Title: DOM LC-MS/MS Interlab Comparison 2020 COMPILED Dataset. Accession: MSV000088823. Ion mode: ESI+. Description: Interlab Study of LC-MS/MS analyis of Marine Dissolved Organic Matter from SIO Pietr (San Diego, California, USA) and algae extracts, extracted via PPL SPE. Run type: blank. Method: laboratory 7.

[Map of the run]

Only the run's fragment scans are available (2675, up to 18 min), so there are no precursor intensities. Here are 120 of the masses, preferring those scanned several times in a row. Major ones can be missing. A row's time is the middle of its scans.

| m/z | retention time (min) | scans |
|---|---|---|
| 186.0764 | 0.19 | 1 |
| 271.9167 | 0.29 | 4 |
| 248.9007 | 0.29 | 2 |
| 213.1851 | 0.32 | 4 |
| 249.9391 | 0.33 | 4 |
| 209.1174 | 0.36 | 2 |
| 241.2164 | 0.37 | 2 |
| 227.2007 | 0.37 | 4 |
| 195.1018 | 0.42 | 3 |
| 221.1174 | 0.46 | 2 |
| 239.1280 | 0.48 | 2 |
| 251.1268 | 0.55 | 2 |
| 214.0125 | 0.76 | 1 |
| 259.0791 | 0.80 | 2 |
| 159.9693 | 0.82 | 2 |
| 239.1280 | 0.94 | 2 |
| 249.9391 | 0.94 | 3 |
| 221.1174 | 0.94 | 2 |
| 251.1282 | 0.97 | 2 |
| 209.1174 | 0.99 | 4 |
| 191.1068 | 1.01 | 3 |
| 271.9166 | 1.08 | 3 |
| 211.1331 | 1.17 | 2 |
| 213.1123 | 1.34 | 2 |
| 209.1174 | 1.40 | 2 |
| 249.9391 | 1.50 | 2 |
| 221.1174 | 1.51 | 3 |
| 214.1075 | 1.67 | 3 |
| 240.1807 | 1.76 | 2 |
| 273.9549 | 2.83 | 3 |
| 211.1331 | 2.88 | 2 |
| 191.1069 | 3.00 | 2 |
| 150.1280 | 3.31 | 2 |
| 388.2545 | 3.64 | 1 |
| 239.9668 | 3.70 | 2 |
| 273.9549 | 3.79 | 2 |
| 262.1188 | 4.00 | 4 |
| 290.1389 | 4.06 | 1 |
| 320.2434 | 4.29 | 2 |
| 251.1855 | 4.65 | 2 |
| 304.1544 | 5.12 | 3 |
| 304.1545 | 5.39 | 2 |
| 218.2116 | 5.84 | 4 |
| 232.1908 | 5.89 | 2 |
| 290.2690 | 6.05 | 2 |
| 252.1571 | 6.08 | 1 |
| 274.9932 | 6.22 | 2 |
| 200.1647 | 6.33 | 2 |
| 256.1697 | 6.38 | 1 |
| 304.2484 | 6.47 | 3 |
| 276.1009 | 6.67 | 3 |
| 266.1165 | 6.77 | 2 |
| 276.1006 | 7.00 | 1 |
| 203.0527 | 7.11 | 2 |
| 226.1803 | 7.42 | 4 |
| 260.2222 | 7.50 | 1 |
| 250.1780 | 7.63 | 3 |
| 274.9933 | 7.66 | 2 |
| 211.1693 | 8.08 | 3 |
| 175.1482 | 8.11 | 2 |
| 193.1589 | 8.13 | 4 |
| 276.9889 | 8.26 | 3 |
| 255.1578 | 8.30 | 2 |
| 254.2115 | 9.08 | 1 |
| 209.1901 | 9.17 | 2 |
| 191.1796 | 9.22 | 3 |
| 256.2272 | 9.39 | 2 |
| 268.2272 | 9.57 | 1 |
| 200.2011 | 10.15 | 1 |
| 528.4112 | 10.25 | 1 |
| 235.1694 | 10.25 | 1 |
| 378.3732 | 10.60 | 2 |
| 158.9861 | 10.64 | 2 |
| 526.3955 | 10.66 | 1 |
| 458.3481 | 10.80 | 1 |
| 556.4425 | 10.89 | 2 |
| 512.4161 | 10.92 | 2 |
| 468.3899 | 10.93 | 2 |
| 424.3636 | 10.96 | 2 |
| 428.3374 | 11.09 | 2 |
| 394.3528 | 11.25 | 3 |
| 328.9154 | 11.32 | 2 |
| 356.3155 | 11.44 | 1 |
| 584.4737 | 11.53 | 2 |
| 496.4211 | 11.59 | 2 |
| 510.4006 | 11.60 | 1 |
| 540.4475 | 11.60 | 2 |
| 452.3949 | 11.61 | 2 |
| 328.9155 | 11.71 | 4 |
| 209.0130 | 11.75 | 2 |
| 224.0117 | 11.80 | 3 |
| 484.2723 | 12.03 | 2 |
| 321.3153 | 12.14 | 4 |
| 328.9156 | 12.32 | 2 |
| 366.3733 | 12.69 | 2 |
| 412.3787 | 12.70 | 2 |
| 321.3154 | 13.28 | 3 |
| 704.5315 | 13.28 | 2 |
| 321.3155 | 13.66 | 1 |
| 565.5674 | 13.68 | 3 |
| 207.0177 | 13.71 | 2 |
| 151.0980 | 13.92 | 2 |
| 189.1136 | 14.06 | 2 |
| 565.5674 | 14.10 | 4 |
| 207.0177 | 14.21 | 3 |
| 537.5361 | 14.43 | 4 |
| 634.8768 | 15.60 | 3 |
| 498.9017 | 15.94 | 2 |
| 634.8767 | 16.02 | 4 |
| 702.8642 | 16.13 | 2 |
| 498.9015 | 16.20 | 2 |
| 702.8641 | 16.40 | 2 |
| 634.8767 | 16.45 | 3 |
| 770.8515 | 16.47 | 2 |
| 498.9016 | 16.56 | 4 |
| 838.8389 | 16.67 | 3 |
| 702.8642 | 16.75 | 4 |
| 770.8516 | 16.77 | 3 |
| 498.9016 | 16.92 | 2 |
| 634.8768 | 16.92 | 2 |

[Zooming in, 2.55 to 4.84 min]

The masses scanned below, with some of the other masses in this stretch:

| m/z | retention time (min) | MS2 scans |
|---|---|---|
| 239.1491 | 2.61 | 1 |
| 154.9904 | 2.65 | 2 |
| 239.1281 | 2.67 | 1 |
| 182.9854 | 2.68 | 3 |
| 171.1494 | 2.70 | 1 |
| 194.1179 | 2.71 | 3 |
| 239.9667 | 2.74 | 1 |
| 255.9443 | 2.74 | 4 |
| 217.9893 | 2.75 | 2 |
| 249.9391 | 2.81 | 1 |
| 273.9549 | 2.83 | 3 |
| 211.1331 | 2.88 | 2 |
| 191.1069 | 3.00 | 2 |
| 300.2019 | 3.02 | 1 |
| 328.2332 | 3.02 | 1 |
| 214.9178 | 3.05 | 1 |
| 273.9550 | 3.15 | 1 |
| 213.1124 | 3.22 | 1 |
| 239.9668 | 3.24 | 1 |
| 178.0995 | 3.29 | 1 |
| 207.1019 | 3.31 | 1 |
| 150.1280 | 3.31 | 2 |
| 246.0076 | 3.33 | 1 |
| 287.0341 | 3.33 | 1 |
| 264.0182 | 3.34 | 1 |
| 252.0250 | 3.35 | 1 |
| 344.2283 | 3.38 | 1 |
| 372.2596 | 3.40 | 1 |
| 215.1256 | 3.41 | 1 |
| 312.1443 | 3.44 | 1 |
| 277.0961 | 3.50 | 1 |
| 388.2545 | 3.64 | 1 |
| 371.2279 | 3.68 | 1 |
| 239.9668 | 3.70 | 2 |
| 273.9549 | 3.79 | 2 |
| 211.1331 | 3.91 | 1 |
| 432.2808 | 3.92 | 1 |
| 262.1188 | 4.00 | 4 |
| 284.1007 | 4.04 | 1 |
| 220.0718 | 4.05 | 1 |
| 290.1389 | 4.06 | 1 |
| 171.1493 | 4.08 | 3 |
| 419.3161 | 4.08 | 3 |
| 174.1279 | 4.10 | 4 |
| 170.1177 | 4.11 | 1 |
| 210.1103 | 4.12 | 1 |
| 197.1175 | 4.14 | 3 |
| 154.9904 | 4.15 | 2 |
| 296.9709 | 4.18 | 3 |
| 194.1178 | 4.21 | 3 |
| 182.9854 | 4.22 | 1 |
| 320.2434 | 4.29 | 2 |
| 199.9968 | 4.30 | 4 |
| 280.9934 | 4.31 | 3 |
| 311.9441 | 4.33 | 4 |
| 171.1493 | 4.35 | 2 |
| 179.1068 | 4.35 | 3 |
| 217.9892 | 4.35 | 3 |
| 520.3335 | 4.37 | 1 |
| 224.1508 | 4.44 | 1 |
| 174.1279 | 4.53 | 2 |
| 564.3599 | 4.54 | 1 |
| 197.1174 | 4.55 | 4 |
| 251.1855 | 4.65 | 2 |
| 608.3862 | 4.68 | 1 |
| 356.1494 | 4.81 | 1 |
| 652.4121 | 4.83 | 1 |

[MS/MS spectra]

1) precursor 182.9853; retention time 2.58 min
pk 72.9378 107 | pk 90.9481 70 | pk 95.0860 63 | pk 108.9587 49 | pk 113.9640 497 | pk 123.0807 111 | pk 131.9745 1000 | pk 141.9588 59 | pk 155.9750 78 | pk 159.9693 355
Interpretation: Likely inorganic or metal-containing ion. A better scan would help confirm this.

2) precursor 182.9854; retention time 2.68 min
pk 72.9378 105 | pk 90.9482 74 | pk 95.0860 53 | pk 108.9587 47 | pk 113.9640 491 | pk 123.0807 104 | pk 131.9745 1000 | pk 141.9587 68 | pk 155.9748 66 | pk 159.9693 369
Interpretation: Likely inorganic or metal-containing ion. A better scan would help confirm this.

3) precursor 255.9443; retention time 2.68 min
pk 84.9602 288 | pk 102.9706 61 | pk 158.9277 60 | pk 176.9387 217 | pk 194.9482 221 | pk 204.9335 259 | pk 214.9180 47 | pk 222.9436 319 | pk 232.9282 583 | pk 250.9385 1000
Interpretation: Likely inorganic or metal-containing ion.

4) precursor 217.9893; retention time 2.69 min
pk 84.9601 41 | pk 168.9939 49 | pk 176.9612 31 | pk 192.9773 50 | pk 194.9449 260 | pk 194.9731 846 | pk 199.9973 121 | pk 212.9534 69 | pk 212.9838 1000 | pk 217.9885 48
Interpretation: Likely inorganic or metal-containing ion.

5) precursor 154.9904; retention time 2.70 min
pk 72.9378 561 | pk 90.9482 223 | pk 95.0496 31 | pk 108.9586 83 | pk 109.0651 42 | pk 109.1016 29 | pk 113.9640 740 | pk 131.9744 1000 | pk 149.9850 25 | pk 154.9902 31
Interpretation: Likely inorganic or metal-containing ion.

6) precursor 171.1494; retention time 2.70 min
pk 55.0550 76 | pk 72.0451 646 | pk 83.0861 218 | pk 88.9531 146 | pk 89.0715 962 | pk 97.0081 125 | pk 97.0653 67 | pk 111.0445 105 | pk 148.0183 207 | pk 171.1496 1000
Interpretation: Likely formula C9H18N2O ([M+H]+, ion C9H19N2O+).
Peaks: 171.1496 = C9H19N2O+ (precursor) | 97.0653 = C6H9O+ (loss of C3H10N2) | 89.0715 = C3H9N2O+ (loss of C6H10) | 83.0861 = C6H11+ (loss of C3H8N2O) | 72.0451 = C3H6NO+ (loss of C6H13N) | 55.0550 = C4H7+ (loss of C5H12N2O)
Candidates for C9H18N2O [M+H]+, with the chance of each: 3-Cyclohexyl-1,1-dimethylurea, CN(C)C(=O)NC1CCCCC1: 34% | none of these: 66%

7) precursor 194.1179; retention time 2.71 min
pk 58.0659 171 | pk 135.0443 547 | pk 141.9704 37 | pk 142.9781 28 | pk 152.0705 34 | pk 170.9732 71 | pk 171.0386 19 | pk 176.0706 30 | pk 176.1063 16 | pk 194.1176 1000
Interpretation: Likely formula C11H16NO2 ([M]+, ion C11H16NO2+).
Peaks: 194.1176 = C11H16NO2+ (precursor) | 152.0705 = C8H10NO2+ (loss of C3H6) | 135.0443 = C8H7O2+ (loss of C3H9N) | 58.0659 = C3H8N+ (loss of C8H8O2)
Candidates for C11H16NO2 [M]+, with the chance of each: (4-carboxyphenyl)methyl-trimethylazanium, C[N+](C)(C)Cc1ccc(C(=O)O)cc1: 50% | (3-carboxyphenyl)methyl-trimethylazanium, C[N+](C)(C)Cc1cccc(C(=O)O)c1: 6% | none of these: 44%

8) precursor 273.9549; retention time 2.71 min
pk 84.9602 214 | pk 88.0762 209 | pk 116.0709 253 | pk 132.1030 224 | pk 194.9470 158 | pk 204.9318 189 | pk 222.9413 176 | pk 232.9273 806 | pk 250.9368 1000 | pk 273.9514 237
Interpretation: Likely inorganic or metal-containing ion. A better scan would help confirm this.

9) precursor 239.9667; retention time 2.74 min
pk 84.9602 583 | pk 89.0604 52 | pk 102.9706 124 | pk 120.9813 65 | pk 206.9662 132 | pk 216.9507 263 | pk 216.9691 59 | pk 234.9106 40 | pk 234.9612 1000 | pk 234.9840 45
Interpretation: Likely inorganic or metal-containing ion.

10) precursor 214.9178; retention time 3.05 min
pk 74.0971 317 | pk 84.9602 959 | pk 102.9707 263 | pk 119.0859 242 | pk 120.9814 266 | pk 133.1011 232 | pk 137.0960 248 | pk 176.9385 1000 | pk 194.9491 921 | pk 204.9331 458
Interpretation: Unassigned.

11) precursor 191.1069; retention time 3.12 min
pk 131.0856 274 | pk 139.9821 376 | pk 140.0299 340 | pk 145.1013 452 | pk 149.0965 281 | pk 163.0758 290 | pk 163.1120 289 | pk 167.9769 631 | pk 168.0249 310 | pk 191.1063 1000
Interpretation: The ion is C12H15O2+.
Peaks: 191.1063 = C12H15O2+ (precursor) | 163.1120 = C11H15O+ (loss of CO) | 163.0758 = C10H11O2+ (loss of C2H4) | 149.0965 = C10H13O+ (loss of C2H2O) | 145.1013 = C11H13+ (loss of CH2O2) | 131.0856 = C10H11+ (loss of C2H4O2)

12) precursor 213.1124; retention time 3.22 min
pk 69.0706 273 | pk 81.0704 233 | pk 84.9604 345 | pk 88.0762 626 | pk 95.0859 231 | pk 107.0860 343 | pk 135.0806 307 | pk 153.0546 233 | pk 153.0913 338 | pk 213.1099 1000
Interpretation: Neutral losses: C2H4O2 to 153.0913, C5H8O4 to 81.0704. Small ions: 135.0806 C9H11O+, 107.0860 C8H11+, 95.0859 C7H11+, 88.0762 C4H10NO+, 81.0704 C6H9+, 69.0706 C5H9+.

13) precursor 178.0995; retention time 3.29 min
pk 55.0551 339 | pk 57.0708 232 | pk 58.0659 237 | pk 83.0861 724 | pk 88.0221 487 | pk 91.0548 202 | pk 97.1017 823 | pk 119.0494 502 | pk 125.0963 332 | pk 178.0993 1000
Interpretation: Best ion formula, uncertain: C8H17ClNO+. This spectrum alone may not be enough to confirm it.
Peaks: 178.0993 = C8H17ClNO+ (precursor) | 97.1017 = C7H13+ (loss of CH4ClNO) | 83.0861 = C6H11+ (loss of C2H6ClNO) | 58.0659 = C3H8N+ (loss of C5H9ClO) | 57.0708 = C4H9+ (loss of C4H8ClNO) | 55.0551 = C4H7+ (loss of C4H10ClNO)
Candidates for C8H16ClNO [M+H]+, with the chance of each: 8-chlorooctanamide, NC(=O)CCCCCCCCl: 21% | 3-chlorooctanamide, CCCCCC(Cl)CC(N)=O: 4% | none of these: 75%

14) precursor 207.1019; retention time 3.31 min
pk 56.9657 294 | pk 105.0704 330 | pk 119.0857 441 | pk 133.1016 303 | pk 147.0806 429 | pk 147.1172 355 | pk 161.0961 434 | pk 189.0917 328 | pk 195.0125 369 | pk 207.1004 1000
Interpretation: Neutral losses: H2O to 189.0917, CH2O2 to 161.0961, C2H4O2 to 147.0806, C2H2O3 to 133.1016. Small ions: 147.1172 C11H15+, 147.0806 C10H11O+, 133.1016 C10H13+, 119.0857 C9H11+, 105.0704 C8H9+.

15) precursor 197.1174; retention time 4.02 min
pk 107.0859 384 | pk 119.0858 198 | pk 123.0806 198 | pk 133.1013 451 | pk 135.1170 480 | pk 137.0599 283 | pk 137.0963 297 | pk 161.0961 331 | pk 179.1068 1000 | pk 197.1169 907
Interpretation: C11H16O3, [M+H]+: Loliolide or an isomer (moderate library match). CC1(C)CC(O)CC2(C)OC(=O)C=C12. Class: Benzofurans.
Peaks: 197.1169 = C11H17O3+ (precursor) | 179.1068 = C11H15O2+ (loss of H2O) | 161.0961 = C11H13O+ (loss of 2 H2O) | 137.0963 = C9H13O+ (loss of C2H4O2) | 137.0599 = C8H9O2+ (loss of C3H8O) | 135.1170 = C10H15+ (loss of CH2O3) | 133.1013 = C10H13+ (loss of CH2O2 + H2O) | 123.0806 = C8H11O+ (loss of C3H6O2) | 119.0858 = C9H11+ (loss of C2H6O3) | 107.0859 = C8H11+ (loss of C3H6O3)

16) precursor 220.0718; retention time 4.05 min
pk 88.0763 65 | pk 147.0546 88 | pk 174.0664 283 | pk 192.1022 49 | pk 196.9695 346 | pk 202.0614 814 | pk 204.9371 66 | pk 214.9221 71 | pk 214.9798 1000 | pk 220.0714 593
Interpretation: Best ion formula, uncertain: C10H10N3O3+. This spectrum alone may not be enough to confirm it.

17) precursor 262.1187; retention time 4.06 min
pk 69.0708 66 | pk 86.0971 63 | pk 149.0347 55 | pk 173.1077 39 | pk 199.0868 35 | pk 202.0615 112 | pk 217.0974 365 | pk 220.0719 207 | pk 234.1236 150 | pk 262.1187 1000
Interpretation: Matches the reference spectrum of Imazapyr. Formula C13H15N3O3, ion [M+H]+, structure CC(C)C1(C)N=C(c2ncccc2C(=O)O)NC1=O.
Peaks: 262.1187 = C13H16N3O3+ (precursor) | 234.1236 = C12H16N3O2+ (loss of CO) | 220.0719 = C10H10N3O3+ (loss of C3H6) | 217.0974 = C12H13N2O2+ (loss of CH3NO) | 202.0615 = C10H8N3O2+ (loss of C3H8O) | 199.0868 = C12H11N2O+ (loss of CH5NO2) | 173.1077 = C11H13N2+ (loss of C2H3NO3) | 149.0347 = C7H5N2O2+ (loss of C6H11NO) | 86.0971 = C5H12N+ (loss of C8H4N2O3) | 69.0708 = C5H9+ (loss of C8H7N3O3)

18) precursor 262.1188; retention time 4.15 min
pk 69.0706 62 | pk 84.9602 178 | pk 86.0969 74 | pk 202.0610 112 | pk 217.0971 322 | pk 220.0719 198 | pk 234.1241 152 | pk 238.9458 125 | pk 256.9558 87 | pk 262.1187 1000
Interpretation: [M+H]+ of C13H15N3O3: Imazapyr, CC(C)C1(C)NC(c2ncccc2C(=O)O)=NC1=O. Likely class: Carboxylic acids and derivatives.
Peaks: 262.1187 = C13H16N3O3+ (precursor) | 234.1241 = C12H16N3O2+ (loss of CO) | 220.0719 = C10H10N3O3+ (loss of C3H6) | 217.0971 = C12H13N2O2+ (loss of CH3NO) | 202.0610 = C10H8N3O2+ (loss of C3H8O) | 86.0969 = C5H12N+ (loss of C8H4N2O3) | 69.0706 = C5H9+ (loss of C8H7N3O3)
Candidates for C13H15N3O3 [M+H]+, with the chance of each: Imazapyr, CC(C)C1(C)NC(c2ncccc2C(=O)O)=NC1=O: 100% | none of these: 0%

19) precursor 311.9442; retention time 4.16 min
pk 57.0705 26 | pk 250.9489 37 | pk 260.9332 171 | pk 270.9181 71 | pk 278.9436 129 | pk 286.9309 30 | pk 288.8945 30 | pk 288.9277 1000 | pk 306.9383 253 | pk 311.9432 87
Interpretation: Likely inorganic or metal-containing ion.

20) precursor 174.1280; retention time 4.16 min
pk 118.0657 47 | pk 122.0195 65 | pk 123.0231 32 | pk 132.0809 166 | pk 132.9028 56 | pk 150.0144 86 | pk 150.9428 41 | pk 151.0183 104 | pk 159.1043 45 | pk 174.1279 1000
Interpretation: Likely formula C12H15N ([M+H]+, ion C12H16N+).

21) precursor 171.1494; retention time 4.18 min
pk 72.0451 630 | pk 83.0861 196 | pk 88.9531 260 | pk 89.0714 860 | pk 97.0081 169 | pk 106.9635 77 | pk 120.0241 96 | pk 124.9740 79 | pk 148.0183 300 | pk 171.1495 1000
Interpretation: Tentatively 3-Cyclohexyl-1,1-dimethylurea, CN(C)C(=O)NC1CCCCC1 (C9H18N2O, [M+H]+).
Peaks: 171.1495 = C9H19N2O+ (precursor) | 89.0714 = C3H9N2O+ (loss of C6H10) | 83.0861 = C6H11+ (loss of C3H8N2O) | 72.0451 = C3H6NO+ (loss of C6H13N)
Candidates for C9H18N2O [M+H]+, with the chance of each: 3-Cyclohexyl-1,1-dimethylurea, CN(C)C(=O)NC1CCCCC1: 50% | none of these: 50%

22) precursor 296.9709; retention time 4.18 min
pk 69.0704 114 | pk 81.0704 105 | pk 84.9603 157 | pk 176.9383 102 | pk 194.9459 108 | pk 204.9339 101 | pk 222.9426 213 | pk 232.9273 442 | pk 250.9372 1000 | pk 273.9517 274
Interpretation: Likely inorganic or metal-containing ion.

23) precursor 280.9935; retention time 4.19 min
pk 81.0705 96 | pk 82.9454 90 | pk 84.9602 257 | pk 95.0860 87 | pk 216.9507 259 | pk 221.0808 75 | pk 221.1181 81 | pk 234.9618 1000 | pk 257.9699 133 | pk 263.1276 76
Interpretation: Likely inorganic or metal-containing ion.

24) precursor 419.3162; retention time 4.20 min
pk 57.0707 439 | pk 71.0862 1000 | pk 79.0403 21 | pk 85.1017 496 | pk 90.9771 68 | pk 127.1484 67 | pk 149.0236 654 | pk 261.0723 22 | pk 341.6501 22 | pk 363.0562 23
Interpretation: Likely formula C26H42O4 ([M+H]+, ion C26H43O4+). Likely class: Benzene and substituted derivatives.
Peaks: 149.0236 = C8H5O3+ | 127.1484 = C9H19+ | 85.1017 = C6H13+ | 71.0862 = C5H11+ | 57.0707 = C4H9+

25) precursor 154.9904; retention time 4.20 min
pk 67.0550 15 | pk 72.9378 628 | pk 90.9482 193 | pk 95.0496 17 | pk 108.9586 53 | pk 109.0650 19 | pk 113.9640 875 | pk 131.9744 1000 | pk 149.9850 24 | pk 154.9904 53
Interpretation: Likely inorganic or metal-containing ion.

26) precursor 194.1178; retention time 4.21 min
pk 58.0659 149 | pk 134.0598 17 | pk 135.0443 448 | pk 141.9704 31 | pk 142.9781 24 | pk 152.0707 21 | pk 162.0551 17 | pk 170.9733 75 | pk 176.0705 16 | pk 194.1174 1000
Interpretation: [M]+ of C11H16NO2; a weak lead is (4-carboxyphenyl)methyl-trimethylazanium, C[N+](C)(C)Cc1ccc(C(=O)O)cc1 or something close to it.
Peaks: 194.1174 = C11H16NO2+ (precursor) | 152.0707 = C8H10NO2+ (loss of C3H6) | 135.0443 = C8H7O2+ (loss of C3H9N) | 58.0659 = C3H8N+ (loss of C8H8O2)
Candidates for C11H16NO2 [M]+, with the chance of each: (4-carboxyphenyl)methyl-trimethylazanium, C[N+](C)(C)Cc1ccc(C(=O)O)cc1: 49% | (3-carboxyphenyl)methyl-trimethylazanium, C[N+](C)(C)Cc1cccc(C(=O)O)c1: 6% | none of these: 45%

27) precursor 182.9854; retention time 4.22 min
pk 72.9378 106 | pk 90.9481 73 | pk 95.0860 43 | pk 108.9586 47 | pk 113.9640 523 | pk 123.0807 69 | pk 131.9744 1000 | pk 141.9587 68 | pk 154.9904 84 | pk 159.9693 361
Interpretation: Likely iron adduct ion: FeC5H7N2O2+. A better scan would help confirm this.

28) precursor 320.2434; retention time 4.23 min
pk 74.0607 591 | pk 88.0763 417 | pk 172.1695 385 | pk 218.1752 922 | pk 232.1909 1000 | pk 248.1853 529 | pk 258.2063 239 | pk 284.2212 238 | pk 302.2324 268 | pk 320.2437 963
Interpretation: Likely formula C16H33NO5 ([M+H]+, ion C16H34NO5+).
Peaks: 320.2437 = C16H34NO5+ (precursor) | 258.2063 = C14H28NO3+ (loss of C2H6O2) | 232.1909 = C12H26NO3+ (loss of C4H8O2) | 218.1752 = C11H24NO3+ (loss of C5H10O2) | 172.1695 = C10H22NO+ (loss of C6H12O4) | 88.0763 = C4H10NO+ | 74.0607 = C3H8NO+

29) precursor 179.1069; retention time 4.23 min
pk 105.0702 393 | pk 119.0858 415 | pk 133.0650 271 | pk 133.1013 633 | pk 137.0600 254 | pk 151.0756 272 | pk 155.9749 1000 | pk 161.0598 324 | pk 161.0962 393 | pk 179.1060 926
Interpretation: The ion is C11H15O2+.
Peaks: 179.1060 = C11H15O2+ (precursor) | 161.0962 = C11H13O+ (loss of H2O) | 151.0756 = C9H11O2+ (loss of C2H4) | 137.0600 = C8H9O2+ (loss of C3H6) | 133.1013 = C10H13+ (loss of CH2O2) | 133.0650 = C9H9O+ (loss of C2H6O) | 119.0858 = C9H11+ (loss of C2H4O2) | 105.0702 = C8H9+ (loss of C3H6O2)

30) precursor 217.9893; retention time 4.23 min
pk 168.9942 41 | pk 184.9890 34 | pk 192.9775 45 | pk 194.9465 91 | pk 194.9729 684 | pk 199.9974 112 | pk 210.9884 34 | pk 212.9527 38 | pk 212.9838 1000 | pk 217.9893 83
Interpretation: Likely inorganic or metal-containing ion.

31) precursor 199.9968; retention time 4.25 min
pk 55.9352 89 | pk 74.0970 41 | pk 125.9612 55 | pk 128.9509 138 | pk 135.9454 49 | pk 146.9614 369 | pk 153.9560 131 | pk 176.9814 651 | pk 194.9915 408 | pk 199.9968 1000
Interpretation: Likely iron adduct ion: FeC2H9N4O2Na+.

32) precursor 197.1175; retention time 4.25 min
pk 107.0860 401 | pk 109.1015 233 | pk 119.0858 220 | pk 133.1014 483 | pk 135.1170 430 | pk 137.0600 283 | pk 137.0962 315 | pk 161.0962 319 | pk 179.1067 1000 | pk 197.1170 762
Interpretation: C11H16O3, [M+H]+: Loliolide or an isomer (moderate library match). CC1(C)CC(O)CC2(C)OC(=O)C=C12.
Peaks: 197.1170 = C11H17O3+ (precursor) | 179.1067 = C11H15O2+ (loss of H2O) | 161.0962 = C11H13O+ (loss of 2 H2O) | 137.0962 = C9H13O+ (loss of C2H4O2) | 137.0600 = C8H9O2+ (loss of C3H8O) | 135.1170 = C10H15+ (loss of CH2O3) | 133.1014 = C10H13+ (loss of CH2O2 + H2O) | 119.0858 = C9H11+ (loss of C2H6O3) | 109.1015 = C8H13+ (loss of C3H4O3) | 107.0860 = C8H11+ (loss of C3H6O3)

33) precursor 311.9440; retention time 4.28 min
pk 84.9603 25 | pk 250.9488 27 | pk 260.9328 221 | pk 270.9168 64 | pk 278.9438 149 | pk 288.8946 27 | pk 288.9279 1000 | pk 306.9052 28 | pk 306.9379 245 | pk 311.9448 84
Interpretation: Likely inorganic or metal-containing ion.

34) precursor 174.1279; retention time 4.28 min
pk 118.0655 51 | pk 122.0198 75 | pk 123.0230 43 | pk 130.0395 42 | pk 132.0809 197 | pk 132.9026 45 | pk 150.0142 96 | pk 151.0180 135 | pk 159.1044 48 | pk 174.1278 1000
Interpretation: Likely formula C12H15N ([M+H]+, ion C12H16N+).

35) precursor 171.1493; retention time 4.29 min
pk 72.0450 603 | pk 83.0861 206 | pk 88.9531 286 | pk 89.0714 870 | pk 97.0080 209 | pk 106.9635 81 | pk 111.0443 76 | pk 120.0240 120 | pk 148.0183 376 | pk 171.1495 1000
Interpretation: Tentatively 3-Cyclohexyl-1,1-dimethylurea, CN(C)C(=O)NC1CCCCC1 (C9H18N2O, [M+H]+).
Peaks: 171.1495 = C9H19N2O+ (precursor) | 89.0714 = C3H9N2O+ (loss of C6H10) | 83.0861 = C6H11+ (loss of C3H8N2O) | 72.0450 = C3H6NO+ (loss of C6H13N)
Candidates for C9H18N2O [M+H]+, with the chance of each: 3-Cyclohexyl-1,1-dimethylurea, CN(C)C(=O)NC1CCCCC1: 50% | none of these: 50%

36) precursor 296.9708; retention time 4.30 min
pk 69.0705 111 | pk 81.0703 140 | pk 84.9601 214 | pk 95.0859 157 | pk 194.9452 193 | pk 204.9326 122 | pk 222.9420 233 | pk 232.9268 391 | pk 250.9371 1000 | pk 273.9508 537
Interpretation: Likely inorganic or metal-containing ion.

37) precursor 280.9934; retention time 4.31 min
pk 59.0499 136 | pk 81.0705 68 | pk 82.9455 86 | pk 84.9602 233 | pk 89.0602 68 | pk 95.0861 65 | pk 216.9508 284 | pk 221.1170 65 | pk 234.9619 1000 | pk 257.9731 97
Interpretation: Likely inorganic or metal-containing ion.

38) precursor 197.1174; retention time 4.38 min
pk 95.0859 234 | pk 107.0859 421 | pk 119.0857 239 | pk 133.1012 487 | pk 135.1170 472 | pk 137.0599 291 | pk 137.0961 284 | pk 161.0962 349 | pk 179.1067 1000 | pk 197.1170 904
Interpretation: C11H16O3, [M+H]+: Loliolide or an isomer (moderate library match). CC1(C)CC(O)CC2(C)OC(=O)C=C12. Belongs to Benzofurans.
Peaks: 197.1170 = C11H17O3+ (precursor) | 179.1067 = C11H15O2+ (loss of H2O) | 161.0962 = C11H13O+ (loss of 2 H2O) | 137.0961 = C9H13O+ (loss of C2H4O2) | 137.0599 = C8H9O2+ (loss of C3H8O) | 135.1170 = C10H15+ (loss of CH2O3) | 133.1012 = C10H13+ (loss of CH2O2 + H2O) | 119.0857 = C9H11+ (loss of C2H6O3) | 107.0859 = C8H11+ (loss of C3H6O3) | 95.0859 = C7H11+ (loss of C4H6O3)

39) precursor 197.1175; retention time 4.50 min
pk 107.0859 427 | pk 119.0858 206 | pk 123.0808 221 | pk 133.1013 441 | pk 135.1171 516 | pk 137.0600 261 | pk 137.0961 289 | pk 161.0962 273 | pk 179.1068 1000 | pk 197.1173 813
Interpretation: Tentative: Loliolide (C11H16O3, [M+H]+), C12(C)CC(O)CC(C)(C)C1=CC(=O)O2, or a close isomer. (Organoheterocyclic compounds > Benzofurans).
Peaks: 197.1173 = C11H17O3+ (precursor) | 179.1068 = C11H15O2+ (loss of H2O) | 161.0962 = C11H13O+ (loss of 2 H2O) | 137.0961 = C9H13O+ (loss of C2H4O2) | 137.0600 = C8H9O2+ (loss of C3H8O) | 135.1171 = C10H15+ (loss of CH2O3) | 133.1013 = C10H13+ (loss of CH2O2 + H2O) | 123.0808 = C8H11O+ (loss of C3H6O2) | 119.0858 = C9H11+ (loss of C2H6O3) | 107.0859 = C8H11+ (loss of C3H6O3)

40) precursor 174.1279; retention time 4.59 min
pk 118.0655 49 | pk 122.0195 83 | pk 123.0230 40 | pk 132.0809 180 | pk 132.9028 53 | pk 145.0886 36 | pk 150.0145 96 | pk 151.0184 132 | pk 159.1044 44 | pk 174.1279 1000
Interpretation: Likely formula C12H15N ([M+H]+, ion C12H16N+).

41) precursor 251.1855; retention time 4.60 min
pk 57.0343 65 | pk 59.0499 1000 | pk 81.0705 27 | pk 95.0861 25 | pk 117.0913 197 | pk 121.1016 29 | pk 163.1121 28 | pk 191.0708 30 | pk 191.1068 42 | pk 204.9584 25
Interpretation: Likely formula C12H26O5 ([M+H]+, ion C12H27O5+). Likely class: Organooxygen compounds.
Peaks: 117.0913 = C6H13O2+ (loss of C6H14O3) | 59.0499 = C3H7O+ (loss of C9H20O4) | 57.0343 = C3H5O+
Candidates for C12H26O5 [M+H]+, with the chance of each: Tetrapropylene glycol, CC(O)COC(C)COC(C)COC(C)CO: 54% | CC(O)COCC(C)OC(C)COCC(C)O: 7% | 1-[2-[2-(2-hydroxypropoxy)propoxy]propoxy]propan-2-ol, CC(O)COCC(C)OCC(C)OCC(C)O: 6% | 3-[3-[3-(3-hydroxypropoxy)propoxy]propoxy]propan-1-ol, OCCCOCCCOCCCOCCCO: 4% | none of these: 29%

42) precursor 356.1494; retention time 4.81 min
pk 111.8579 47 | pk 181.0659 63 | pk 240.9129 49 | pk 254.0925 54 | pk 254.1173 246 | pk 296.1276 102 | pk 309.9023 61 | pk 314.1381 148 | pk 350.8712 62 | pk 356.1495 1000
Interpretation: The ion is C20H22NO5+. A better scan would help confirm this.

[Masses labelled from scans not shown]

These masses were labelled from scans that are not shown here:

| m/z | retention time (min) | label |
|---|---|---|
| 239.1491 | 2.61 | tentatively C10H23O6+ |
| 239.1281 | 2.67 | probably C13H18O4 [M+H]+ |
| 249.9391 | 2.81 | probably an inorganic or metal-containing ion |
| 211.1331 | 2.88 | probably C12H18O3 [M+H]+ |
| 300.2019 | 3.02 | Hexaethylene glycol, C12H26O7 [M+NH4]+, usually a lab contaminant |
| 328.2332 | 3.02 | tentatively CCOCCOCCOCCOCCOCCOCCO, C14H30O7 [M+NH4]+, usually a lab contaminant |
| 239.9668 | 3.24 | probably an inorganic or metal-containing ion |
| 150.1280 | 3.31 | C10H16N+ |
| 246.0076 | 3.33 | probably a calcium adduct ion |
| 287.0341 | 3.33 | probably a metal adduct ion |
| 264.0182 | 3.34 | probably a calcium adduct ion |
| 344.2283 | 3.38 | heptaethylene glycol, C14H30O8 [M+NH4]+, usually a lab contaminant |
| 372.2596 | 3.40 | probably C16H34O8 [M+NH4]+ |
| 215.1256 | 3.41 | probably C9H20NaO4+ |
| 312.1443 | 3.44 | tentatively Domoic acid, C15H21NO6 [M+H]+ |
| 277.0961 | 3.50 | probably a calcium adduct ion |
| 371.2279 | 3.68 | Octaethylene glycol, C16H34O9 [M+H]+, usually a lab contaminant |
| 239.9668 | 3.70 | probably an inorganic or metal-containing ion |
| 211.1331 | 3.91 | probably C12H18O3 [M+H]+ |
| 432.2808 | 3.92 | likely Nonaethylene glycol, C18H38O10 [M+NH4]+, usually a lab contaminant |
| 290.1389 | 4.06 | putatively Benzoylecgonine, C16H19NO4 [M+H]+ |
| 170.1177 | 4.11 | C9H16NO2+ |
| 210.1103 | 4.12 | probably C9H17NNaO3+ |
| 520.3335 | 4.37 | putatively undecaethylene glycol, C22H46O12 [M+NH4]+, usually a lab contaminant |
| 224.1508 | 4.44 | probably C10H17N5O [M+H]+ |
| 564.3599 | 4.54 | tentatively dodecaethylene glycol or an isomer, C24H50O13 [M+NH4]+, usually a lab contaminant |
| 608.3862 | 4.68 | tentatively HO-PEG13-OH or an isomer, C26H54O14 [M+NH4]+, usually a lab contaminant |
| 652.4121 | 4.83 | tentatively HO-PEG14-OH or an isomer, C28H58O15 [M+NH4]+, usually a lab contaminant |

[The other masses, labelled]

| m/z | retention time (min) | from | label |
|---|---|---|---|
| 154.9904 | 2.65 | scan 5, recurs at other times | probably an inorganic or metal-containing ion (perhaps background, or a peak's tail) |
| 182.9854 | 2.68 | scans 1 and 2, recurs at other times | probably an inorganic or metal-containing ion (perhaps background, or a peak's tail) |
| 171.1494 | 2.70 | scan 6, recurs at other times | probably C9H18N2O [M+H]+ (perhaps background, or a peak's tail) |
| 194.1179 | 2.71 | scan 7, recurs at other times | probably C11H16NO2 [M]+ (perhaps background, or a peak's tail) |
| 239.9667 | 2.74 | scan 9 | probably an inorganic or metal-containing ion |
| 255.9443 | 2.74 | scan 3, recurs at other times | probably an inorganic or metal-containing ion (perhaps background, or a peak's tail) |
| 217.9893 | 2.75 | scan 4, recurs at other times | probably an inorganic or metal-containing ion (perhaps background, or a peak's tail) |
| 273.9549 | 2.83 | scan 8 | probably an inorganic or metal-containing ion |
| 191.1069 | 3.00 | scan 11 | C12H15O2+ |
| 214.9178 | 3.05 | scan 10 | not assigned |
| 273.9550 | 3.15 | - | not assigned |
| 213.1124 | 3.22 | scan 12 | not assigned |
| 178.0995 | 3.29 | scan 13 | tentatively C8H17ClNO+ |
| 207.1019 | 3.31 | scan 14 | not assigned |
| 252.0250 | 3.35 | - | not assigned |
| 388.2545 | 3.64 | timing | probably [M+NH4]+ of the molecule that gives 371.2279 (Octaethylene glycol), usually a lab contaminant |
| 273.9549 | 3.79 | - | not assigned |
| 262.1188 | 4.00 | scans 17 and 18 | putatively Imazapyr, C13H15N3O3 [M+H]+ |
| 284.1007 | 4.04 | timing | probably [M+Na]+ of the molecule that gives 262.1188 (putatively Imazapyr) |
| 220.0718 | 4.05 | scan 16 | tentatively C10H10N3O3+ |
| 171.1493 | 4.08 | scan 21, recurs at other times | tentatively 3-Cyclohexyl-1,1-dimethylurea, C9H18N2O [M+H]+ (perhaps background, or a peak's tail) |
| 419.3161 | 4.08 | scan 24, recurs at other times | probably C26H42O4 [M+H]+ (perhaps background, or a peak's tail) |
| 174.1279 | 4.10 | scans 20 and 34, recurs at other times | probably C12H15N [M+H]+ (perhaps background, or a peak's tail) |
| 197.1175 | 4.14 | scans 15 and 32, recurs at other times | tentatively Loliolide or an isomer, C11H16O3 [M+H]+ (perhaps background, or a peak's tail) |
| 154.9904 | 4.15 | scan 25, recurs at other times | probably an inorganic or metal-containing ion (perhaps background, or a peak's tail) |
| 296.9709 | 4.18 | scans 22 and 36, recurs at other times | probably an inorganic or metal-containing ion (perhaps background, or a peak's tail) |
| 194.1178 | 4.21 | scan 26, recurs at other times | tentatively (4-carboxyphenyl)methyl-trimethylazanium or an isomer, C11H16NO2 [M]+, usually a lab contaminant (perhaps background, or a peak's tail) |
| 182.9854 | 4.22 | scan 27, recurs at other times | probably an iron adduct ion (perhaps background, or a peak's tail) |
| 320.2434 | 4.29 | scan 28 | probably C16H33NO5 [M+H]+ |
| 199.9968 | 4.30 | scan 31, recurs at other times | probably an iron adduct ion (perhaps background, or a peak's tail) |
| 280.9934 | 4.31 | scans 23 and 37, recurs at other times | probably an inorganic or metal-containing ion (perhaps background, or a peak's tail) |
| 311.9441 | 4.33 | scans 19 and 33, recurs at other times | probably an inorganic or metal-containing ion (perhaps background, or a peak's tail) |
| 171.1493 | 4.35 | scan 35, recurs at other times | tentatively 3-Cyclohexyl-1,1-dimethylurea, C9H18N2O [M+H]+ (perhaps background, or a peak's tail) |
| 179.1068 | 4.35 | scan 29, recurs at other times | C11H15O2+ (perhaps background, or a peak's tail) |
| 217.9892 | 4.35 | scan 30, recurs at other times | probably an inorganic or metal-containing ion (perhaps background, or a peak's tail) |
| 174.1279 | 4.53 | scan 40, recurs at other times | probably C12H15N [M+H]+ (perhaps background, or a peak's tail) |
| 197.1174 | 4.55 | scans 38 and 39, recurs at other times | tentatively Loliolide or an isomer, C11H16O3 [M+H]+ (perhaps background, or a peak's tail) |
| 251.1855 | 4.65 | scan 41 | probably C12H26O5 [M+H]+ |
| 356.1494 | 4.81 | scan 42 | probably C20H22NO5+ |

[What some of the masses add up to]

- At 3.68 min, 2 masses probably come from one molecule, Octaethylene glycol (C16H34O9), usually a lab contaminant: 371.2279 [M+H]+ and 388.2545 [M+NH4]+.
- At 4.00 min, 2 masses probably come from one molecule, putatively Imazapyr (C13H15N3O3): 262.1188 [M+H]+ and 284.1007 [M+Na]+.